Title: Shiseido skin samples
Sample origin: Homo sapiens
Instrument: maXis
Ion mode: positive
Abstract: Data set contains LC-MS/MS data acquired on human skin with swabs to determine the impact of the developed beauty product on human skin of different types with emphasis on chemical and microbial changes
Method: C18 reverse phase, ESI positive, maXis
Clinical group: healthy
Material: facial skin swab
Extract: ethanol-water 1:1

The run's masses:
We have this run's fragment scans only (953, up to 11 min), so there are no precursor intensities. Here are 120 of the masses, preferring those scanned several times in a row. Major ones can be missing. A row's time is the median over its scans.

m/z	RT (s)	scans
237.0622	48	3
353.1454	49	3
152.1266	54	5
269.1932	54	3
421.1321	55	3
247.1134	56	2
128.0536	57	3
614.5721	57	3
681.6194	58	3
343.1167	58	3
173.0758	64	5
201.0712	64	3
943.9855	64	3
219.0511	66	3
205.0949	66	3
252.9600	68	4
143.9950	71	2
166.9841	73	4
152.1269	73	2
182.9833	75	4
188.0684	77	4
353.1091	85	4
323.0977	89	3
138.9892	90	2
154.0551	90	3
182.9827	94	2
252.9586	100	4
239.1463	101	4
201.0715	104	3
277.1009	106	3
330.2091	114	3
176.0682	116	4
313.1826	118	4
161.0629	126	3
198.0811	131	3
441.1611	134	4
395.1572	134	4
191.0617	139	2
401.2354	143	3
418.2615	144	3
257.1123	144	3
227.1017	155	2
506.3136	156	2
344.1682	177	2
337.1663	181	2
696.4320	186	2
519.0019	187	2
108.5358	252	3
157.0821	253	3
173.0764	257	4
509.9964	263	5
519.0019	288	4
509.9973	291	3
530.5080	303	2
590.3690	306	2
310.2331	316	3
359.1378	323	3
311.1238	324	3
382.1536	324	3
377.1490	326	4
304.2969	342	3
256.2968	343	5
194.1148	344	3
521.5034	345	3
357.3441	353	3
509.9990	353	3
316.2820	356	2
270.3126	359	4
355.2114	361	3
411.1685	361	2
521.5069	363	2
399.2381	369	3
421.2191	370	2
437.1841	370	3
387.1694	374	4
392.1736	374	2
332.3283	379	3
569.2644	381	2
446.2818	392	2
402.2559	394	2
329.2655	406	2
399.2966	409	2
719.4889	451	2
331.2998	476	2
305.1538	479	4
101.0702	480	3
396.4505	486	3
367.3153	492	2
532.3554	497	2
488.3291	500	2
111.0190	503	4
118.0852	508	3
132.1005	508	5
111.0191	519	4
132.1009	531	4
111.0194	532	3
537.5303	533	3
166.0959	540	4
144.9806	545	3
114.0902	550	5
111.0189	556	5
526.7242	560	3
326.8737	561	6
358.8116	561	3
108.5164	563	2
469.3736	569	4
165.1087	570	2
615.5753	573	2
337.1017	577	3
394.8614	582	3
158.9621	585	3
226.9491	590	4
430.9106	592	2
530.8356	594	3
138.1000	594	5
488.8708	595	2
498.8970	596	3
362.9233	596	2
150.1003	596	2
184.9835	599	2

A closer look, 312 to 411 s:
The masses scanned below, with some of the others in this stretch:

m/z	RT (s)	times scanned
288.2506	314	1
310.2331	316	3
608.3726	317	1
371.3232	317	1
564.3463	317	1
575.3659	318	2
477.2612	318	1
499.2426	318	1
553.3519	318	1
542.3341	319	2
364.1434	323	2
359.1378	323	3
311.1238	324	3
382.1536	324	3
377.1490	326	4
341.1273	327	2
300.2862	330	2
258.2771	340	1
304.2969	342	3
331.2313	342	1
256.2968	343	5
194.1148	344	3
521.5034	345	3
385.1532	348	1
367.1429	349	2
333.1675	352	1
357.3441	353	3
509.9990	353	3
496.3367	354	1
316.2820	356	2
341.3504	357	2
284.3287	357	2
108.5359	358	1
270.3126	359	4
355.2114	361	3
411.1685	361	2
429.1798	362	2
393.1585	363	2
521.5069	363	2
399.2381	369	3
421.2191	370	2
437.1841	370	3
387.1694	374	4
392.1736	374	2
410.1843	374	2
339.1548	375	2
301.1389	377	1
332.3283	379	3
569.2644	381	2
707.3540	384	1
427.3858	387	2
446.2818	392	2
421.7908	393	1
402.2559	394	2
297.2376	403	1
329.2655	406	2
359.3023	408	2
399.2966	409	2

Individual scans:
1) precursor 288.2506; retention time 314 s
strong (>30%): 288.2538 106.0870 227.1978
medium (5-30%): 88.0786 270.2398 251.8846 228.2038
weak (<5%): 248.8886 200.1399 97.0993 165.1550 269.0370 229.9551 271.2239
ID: Ion formula C16H34NO3+; adduct and structure open. This scan alone may not settle the call.

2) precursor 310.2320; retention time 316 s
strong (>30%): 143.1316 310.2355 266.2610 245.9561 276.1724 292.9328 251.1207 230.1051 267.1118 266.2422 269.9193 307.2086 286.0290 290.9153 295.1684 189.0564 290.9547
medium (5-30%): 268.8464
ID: Ion formula C16H33NNaO3+; adduct and structure open. This ion alone may not settle the call. Much of the strong signal is not assigned to this ion.

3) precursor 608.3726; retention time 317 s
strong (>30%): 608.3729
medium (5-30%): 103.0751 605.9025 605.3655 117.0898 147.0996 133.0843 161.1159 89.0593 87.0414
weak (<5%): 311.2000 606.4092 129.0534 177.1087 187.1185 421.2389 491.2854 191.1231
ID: Fragments with one fitting formula: 89.0593 C4H9O2+. No formula scored well. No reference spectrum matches.

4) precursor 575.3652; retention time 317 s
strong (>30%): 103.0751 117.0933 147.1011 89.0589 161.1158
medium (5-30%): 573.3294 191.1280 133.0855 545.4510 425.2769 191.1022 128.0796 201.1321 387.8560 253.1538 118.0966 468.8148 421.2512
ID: Best ion formula, uncertain: C26H55O13+.
Possible structures for C26H54O13 [M+H]+ (probability): COCCOCCOCCOCCOCCOCCOCCOCCOCCOCCOCCOCCOC, p=22% | none of these, p=78%
Assigned peaks: 89.0589 C4H9O2+ | 103.0751 C5H11O2+ | 133.0855 C6H13O3+ | 147.1011 C7H15O3+ | 161.1158 C8H17O3+ | 191.1280 C9H19O4+ | 425.2769 C20H41O9+

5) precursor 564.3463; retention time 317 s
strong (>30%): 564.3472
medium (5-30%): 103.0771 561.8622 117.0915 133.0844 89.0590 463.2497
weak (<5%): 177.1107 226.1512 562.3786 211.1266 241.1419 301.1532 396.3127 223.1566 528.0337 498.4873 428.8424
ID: Fragments with one fitting formula: 103.0771 C5H11O2+, 89.0590 C4H9O2+. No formula scored well. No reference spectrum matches.

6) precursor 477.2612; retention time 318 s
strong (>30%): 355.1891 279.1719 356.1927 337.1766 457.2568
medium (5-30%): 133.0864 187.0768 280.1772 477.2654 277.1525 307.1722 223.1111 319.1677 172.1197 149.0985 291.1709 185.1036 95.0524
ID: Tentatively Dexamethasone valerate, CCCCC(=O)OC1(C(=O)CO)C(C)CC2C3CCC4=CC(=O)C=CC4(C)C3(F)C(O)CC21C (C27H37FO6, [M+H]+). Class: Steroids and steroid derivatives.
Possible structures for C27H37FO6 [M+H]+ (probability): Dexamethasone valerate, CCCCC(=O)OC1(C(=O)CO)C(C)CC2C3CCC4=CC(=O)C=CC4(C)C3(F)C(O)CC21C, p=68% | CCCCC(=O)OCC(=O)C1(O)C(C)CC2C3CCC4=CC(=O)C=CC4(C)C3(F)C(O)CC21C, p=9% | none of these, p=23%
Assigned peaks: 149.0985 C7H14FO2+ | 279.1719 C20H23O+ | 307.1722 C18H24FO3+ | 319.1677 C19H24FO3+ | 457.2568 C27H37O6+ (HF lost) | 477.2654 precursor

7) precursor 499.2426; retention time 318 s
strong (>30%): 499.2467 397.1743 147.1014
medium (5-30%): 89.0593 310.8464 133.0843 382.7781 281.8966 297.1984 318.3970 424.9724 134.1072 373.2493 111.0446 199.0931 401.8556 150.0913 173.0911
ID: Elutes with scan 6, and together they fit one molecule, C27H37FO6, as [M+H]+ there and [M+Na]+ here. Tentatively Dexamethasone valerate, CCCCC(=O)OC1(C(=O)CO)C(C)CC2C3CCC4=CC(=O)C=CC4(C)C3(F)C(O)CC21C (C27H37FO6, [M+Na]+). This ion alone may not settle the call.
Assigned peaks: 147.1014 C7H15O3+ | 499.2467 precursor

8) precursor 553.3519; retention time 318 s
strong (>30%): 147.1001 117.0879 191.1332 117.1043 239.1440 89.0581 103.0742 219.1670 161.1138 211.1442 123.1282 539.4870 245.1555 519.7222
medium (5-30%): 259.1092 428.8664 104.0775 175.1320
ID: Fragments with one fitting formula: 117.1043 C5H13N2O+, 89.0581 C4H9O2+. No formula scored well. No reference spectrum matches.

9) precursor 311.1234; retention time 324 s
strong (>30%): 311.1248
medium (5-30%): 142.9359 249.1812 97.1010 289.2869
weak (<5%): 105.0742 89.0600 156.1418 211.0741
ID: Fragments with one fitting formula: 97.1010 C7H13+, 89.0600 C4H9O2+. No formula scored well. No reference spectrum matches.

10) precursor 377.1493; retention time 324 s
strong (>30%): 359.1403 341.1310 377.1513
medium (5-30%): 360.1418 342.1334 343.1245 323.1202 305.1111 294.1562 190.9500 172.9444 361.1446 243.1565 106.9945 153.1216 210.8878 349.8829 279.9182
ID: Best ion formula, uncertain: C22H21N2O4+. This scan alone may not settle the call.
Possible structures for C22H20N2O4 [M+H]+ (probability): 2,5-bis(4-methylanilino)terephthalic acid, Cc1ccc(Nc2cc(C(=O)O)c(Nc3ccc(C)cc3)cc2C(=O)O)cc1, p=24% | 2,5-bis(2-methylanilino)terephthalic acid, Cc1ccccc1Nc1cc(C(=O)O)c(Nc2ccccc2C)cc1C(=O)O, p=6% | none of these, p=70%
Assigned peaks: 305.1111 C22H13N2+ | 323.1202 C22H15N2O+ (3 H2O lost) | 341.1310 C22H17N2O2+ (2 H2O lost) | 359.1403 C22H19N2O3+ (H2O lost) | 377.1513 precursor

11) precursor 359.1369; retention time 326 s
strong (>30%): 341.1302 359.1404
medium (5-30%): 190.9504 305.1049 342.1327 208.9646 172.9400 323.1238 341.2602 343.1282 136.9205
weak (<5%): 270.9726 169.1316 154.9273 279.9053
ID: Neutral losses: 3 H2O to 305.1049. Formula candidates: C13H29O7P2+, score 0.26. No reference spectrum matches.

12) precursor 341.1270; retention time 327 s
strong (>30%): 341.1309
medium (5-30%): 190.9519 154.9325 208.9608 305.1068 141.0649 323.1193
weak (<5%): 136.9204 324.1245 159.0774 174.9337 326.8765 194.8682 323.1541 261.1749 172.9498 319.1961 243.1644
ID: Neutral losses: H2O to 323.1193, 2 H2O to 305.1068. No formula scored well. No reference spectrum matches.

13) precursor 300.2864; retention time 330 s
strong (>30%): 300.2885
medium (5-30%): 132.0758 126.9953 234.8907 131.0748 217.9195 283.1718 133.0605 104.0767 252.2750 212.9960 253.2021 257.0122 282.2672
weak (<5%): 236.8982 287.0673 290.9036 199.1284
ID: Best ion formula, uncertain: C18H38NO2+. This scan alone may not settle the call.

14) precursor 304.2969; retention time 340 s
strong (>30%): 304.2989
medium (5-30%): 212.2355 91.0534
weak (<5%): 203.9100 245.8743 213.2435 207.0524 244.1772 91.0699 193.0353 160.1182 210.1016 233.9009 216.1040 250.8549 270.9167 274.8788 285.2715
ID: Ion formula C21H38N+; adduct and structure open. This scan alone may not settle the call.
Assigned peaks: 91.0534 C7H7+ | 212.2355 C14H30N+ (C7H8 lost) | 304.2989 precursor

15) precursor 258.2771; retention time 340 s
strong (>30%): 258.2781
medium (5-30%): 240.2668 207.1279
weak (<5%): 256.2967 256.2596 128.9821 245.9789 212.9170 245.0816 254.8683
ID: Best ion formula, uncertain: C16H36NO+. This scan alone may not settle the call.

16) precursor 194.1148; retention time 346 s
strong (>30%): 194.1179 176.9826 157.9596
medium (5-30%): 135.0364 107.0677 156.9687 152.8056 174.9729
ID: Likely inorganic or metal-containing ion. This scan alone may not settle the call.

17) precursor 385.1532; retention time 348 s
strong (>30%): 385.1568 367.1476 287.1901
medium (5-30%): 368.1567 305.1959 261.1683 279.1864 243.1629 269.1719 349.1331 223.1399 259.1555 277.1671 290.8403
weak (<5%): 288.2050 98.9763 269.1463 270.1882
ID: Neutral losses: 2 H2O to 349.1331, SO3 to 305.1959. No formula scored well. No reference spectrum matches.

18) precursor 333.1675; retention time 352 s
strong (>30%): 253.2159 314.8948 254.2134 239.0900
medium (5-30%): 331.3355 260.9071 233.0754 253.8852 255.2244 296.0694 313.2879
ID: Best ion formula, uncertain: C14H30NaO5S+. This scan alone may not settle the call. Much of the strong signal is not assigned to this ion.

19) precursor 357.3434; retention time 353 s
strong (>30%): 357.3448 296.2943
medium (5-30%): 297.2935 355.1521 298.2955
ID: Ion C21H45N2O2+, likely [M+H]+ of C21H44N2O2; structure open. This scan alone may not settle the call.
Possible structures for C21H44N2O2 [M+H]+ (probability): 3-(hexadecanoylamino)-N,N-dimethylpropan-1-amine oxide, CCCCCCCCCCCCCCCC(=O)NCCC[N+](C)(C)[O-], p=44% | none of these, p=56%
Assigned peaks: 296.2943 C19H38NO+ (C2H7NO lost) | 297.2935 C18H37N2O+ (C3H8O lost) | 357.3448 precursor

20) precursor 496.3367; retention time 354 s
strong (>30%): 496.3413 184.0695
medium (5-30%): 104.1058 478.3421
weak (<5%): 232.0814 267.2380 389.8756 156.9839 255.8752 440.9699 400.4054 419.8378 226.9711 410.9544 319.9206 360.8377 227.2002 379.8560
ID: Best ion formula, uncertain: C24H51NO7P+.

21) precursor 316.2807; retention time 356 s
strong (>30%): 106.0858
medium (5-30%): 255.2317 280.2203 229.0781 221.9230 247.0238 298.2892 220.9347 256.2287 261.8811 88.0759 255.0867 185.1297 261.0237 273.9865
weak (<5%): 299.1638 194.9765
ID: Fragments with one fitting formula: 106.0858 C4H12NO2+, 88.0759 C4H10NO+. No formula scored well. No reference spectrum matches.

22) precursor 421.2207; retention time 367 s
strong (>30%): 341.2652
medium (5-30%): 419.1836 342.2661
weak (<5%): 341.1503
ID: Ion C18H38NaO7S+, likely [M+Na]+ of C18H38O7S; structure open. Class: Organic sulfuric acids and derivatives.
Possible structures for C18H38O7S [M+Na]+ (probability): 2-[2-(2-dodecoxyethoxy)ethoxy]ethyl hydrogen sulfate, CCCCCCCCCCCCOCCOCCOCCOS(=O)(=O)O, p=51% | none of these, p=49%
Assigned peaks: 341.2652 C18H38NaO4+ (SO3 lost)

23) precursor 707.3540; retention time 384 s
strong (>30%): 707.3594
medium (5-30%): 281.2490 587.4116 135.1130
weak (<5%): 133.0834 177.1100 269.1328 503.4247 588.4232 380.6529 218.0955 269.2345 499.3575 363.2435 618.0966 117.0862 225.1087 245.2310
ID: No formula scored well. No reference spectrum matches.

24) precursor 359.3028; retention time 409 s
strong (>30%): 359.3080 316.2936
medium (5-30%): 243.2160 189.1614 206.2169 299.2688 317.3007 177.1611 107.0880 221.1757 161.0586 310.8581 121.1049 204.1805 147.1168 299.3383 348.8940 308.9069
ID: Best ion formula, uncertain: C23H39N2O+. This scan alone may not settle the call. Much of the strong signal is not assigned to this ion.

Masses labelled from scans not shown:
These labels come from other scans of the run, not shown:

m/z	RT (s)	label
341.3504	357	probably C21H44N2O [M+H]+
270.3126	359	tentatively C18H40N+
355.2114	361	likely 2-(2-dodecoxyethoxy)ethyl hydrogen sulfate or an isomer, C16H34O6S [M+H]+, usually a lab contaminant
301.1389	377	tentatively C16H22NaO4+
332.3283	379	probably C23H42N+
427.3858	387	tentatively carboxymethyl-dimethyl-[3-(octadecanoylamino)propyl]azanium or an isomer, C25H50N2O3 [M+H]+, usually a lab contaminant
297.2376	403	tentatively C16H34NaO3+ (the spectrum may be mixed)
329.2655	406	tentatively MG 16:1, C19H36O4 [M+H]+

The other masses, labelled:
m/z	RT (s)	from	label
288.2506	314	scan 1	probably C16H34NO3+
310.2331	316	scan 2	probably C16H33NNaO3+ (the spectrum may be mixed)
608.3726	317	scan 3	unknown
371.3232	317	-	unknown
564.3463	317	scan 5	unknown
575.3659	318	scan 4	tentatively C26H55O13+
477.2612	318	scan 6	tentatively Dexamethasone valerate, C27H37FO6 [M+H]+
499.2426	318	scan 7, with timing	probably [M+Na]+ of the molecule that gives 477.2612 (tentatively Dexamethasone valerate)
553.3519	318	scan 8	unknown
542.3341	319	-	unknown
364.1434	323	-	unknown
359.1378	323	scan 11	unknown
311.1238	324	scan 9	unknown
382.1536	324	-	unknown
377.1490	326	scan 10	tentatively C22H21N2O4+
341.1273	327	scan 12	unknown
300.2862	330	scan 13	tentatively C18H38NO2+
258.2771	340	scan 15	tentatively C16H36NO+
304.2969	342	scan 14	probably C21H38N+
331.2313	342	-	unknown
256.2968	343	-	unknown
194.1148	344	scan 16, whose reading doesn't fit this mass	unknown
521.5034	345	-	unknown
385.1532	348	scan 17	unknown
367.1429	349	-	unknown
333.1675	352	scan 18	tentatively C14H30NaO5S+ (the spectrum may be mixed)
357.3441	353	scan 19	probably C21H44N2O2 [M+H]+
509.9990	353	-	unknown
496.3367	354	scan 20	tentatively C24H51NO7P+
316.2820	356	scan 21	unknown
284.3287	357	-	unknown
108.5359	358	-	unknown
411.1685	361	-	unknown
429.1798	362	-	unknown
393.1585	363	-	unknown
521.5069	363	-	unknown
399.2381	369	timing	probably [M+H]+ of the molecule that gives 421.2191 (C18H38O7S)
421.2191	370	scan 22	probably C18H38O7S [M+Na]+
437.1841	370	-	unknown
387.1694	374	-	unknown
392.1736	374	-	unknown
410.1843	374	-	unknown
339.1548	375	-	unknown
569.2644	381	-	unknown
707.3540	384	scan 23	unknown
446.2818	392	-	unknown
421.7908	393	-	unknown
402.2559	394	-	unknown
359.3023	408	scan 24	tentatively C23H39N2O+ (the spectrum may be mixed)
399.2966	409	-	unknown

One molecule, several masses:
- At 318 s, 2 masses probably come from one molecule, tentatively Dexamethasone valerate (C27H37FO6): 477.2612 [M+H]+ and 499.2426 [M+Na]+.
- At 370 s, 2 masses probably come from one molecule, C18H38O7S: 421.2191 [M+Na]+ and 399.2381 [M+H]+.